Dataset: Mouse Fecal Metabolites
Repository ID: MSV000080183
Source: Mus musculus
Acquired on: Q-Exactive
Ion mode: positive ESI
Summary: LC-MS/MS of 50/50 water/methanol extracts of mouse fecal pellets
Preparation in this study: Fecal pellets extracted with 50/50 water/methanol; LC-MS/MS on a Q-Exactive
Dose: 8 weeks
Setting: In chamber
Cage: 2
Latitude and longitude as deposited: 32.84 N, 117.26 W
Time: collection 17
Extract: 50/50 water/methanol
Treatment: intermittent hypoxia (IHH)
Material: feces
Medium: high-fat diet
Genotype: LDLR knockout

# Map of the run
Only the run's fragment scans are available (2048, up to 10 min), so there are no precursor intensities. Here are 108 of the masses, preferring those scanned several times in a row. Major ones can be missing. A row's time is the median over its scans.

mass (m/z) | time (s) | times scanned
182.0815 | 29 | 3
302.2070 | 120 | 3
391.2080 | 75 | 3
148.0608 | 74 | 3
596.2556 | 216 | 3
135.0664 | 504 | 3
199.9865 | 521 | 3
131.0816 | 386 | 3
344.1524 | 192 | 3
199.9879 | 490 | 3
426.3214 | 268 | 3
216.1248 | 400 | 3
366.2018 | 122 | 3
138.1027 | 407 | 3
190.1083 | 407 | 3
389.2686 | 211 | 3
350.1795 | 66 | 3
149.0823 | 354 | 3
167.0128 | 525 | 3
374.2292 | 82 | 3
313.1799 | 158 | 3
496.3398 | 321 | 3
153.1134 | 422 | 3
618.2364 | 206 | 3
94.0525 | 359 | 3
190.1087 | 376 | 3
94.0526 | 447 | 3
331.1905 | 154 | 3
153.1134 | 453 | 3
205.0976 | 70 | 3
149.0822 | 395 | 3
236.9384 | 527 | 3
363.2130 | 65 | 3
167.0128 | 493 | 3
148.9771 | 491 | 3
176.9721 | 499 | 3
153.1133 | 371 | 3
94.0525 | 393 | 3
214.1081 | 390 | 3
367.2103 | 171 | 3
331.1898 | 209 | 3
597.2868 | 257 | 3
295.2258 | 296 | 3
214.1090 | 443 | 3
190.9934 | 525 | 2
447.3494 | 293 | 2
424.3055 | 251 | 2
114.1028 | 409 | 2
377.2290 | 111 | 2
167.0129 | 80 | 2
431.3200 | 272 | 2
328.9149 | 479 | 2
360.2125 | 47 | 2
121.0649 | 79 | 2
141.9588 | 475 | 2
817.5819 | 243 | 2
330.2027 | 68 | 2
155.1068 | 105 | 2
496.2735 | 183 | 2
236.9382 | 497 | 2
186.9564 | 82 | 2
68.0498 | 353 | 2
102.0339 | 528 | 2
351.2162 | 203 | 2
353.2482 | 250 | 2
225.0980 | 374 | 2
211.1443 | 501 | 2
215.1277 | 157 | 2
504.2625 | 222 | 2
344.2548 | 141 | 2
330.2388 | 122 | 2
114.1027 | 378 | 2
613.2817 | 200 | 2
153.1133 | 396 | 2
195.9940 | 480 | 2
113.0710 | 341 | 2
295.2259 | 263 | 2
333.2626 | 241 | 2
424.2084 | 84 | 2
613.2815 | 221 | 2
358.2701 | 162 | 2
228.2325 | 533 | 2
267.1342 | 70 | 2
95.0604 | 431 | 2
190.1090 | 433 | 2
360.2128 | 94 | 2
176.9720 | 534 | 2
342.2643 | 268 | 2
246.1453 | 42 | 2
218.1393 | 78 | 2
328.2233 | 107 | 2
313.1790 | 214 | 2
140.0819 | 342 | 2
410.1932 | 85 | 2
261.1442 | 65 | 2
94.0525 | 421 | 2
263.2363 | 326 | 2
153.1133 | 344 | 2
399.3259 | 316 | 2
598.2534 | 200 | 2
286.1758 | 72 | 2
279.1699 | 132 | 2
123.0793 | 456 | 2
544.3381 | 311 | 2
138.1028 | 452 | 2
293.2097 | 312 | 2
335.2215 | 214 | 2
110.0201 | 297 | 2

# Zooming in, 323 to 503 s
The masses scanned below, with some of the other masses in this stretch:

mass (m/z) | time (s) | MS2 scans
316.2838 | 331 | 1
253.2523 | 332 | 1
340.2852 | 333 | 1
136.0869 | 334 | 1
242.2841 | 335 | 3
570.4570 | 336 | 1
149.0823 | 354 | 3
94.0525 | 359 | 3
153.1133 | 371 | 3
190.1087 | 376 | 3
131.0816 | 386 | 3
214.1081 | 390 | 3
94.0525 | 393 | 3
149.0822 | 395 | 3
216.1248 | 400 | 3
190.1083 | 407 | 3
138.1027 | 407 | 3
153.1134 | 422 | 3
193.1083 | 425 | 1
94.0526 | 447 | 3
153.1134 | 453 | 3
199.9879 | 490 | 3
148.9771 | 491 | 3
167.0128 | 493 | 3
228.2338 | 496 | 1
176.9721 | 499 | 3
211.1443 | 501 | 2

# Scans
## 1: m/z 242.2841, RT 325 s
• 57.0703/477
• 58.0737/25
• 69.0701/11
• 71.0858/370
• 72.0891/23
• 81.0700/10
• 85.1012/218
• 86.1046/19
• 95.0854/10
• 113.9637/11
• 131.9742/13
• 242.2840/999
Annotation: The ion is C16H36N+. Confidence 1.00. Class: Organonitrogen compounds.

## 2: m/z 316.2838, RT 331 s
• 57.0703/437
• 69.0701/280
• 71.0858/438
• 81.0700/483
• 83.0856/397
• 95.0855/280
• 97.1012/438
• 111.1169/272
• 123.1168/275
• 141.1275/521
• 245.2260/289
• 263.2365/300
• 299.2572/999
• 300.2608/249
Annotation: Fragments: 299.2572 C18H35O3+, 81.0700 C6H9+. Level 3: related to the [M+NH4]+ ion of Neodihydroprotolichesterinic acid, CC1C(=O)OC(CCCCCCCCCC(C)(C)C)C1C(=O)O, with -CO (-27.9949 Da). (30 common, 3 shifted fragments) Formula C18H34O3, [M+NH4]+. Treat the relationship as a lead only.

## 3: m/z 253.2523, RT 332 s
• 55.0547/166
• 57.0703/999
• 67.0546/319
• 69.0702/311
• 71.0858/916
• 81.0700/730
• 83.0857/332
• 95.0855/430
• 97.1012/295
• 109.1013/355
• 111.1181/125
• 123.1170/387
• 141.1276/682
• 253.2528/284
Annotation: The ion is C17H33O+. Confidence 1.00. Class: Fatty Acyls.

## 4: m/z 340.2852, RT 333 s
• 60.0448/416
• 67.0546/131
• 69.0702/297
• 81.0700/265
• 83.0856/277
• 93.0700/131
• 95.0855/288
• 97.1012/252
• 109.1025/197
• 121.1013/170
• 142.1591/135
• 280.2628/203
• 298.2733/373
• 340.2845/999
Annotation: The ion is C20H38NO3+. Confidence 1.00.

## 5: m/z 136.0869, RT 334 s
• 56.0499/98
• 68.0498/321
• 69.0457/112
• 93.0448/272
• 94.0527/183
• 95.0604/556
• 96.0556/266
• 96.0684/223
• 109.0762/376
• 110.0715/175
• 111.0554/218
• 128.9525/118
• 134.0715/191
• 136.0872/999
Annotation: The ion is C7H10N3+. Confidence 0.99.

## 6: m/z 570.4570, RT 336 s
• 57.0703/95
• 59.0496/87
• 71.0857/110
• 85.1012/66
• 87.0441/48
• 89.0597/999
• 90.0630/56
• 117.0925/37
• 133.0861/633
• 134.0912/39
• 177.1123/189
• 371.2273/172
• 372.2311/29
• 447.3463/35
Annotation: Likely formula C29H60O9 ([M+NH4]+, ion C29H64NO9+). Confidence 0.95. Class: Organooxygen compounds.
Chance of each structure for C29H60O9 [M+NH4]+:
  CCCCCCCCCCCC(C)OCCOCCOCCOCCOCCOCCOCCOCCO, p=0.26
  CCCCCCCCCCCCCOCCOCCOCCOCCOCCOCCOCCOCCO, p=0.14
  CCCCCCCCCCC(CC)OCCOCCOCCOCCOCCOCCOCCOCCO (in silico), p=0.04
  CCCCCCC(CCCCCC)OCCOCCOCCOCCOCCOCCOCCOCCO (in silico), p=0.03
  something else, p=0.53

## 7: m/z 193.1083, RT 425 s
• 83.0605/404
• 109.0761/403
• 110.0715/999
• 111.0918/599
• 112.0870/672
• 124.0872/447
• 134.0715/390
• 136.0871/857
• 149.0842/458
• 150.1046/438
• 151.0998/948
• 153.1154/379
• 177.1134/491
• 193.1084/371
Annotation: Ion formula probably C9H13N4O+. The call may need more than this one scan. Confidence 0.77.

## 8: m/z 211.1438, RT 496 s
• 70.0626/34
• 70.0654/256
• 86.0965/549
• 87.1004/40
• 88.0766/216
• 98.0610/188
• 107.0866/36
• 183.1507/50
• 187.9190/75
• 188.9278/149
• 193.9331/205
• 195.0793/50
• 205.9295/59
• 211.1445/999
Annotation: Tentatively Cyclo(proline-leucine), CC(C)CC1NC(=O)C2CCCN2C1=O or a related isomer (C11H18N2O2, [M+H]+). Confidence 0.61. Class: Carboxylic acids and derivatives. A better scan would help confirm this.

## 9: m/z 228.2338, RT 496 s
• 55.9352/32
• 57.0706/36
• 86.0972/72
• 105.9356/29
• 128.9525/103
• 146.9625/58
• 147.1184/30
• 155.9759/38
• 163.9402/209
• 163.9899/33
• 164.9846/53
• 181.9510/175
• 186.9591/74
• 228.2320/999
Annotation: Likely inorganic or metal-containing ion. Confidence 0.80.

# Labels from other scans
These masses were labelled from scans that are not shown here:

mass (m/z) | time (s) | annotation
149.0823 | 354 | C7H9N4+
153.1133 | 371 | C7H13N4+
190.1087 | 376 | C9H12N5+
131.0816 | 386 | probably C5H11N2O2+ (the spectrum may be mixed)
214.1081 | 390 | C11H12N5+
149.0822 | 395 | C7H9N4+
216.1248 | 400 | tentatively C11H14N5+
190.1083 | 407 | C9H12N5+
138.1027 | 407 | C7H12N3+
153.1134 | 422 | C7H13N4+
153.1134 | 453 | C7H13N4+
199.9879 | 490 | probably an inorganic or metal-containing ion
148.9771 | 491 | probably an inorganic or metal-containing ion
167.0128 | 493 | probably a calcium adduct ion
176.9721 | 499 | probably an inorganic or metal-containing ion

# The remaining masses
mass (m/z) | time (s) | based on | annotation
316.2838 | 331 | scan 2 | probably C18H34O3 [M+NH4]+
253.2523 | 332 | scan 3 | C17H33O+
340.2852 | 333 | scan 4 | C20H38NO3+
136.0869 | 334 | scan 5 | C7H10N3+
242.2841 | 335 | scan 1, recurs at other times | C16H36N+ (perhaps background, or a peak's tail)
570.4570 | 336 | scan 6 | probably C29H60O9 [M+NH4]+, in a PEG-type series, so probably a contaminant
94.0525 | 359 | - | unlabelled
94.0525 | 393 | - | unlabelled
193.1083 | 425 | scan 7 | tentatively C9H13N4O+
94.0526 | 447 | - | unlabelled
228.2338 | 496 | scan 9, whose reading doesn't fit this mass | unlabelled
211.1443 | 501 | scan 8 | tentatively Cyclo(proline-leucine) or an isomer, C11H18N2O2 [M+H]+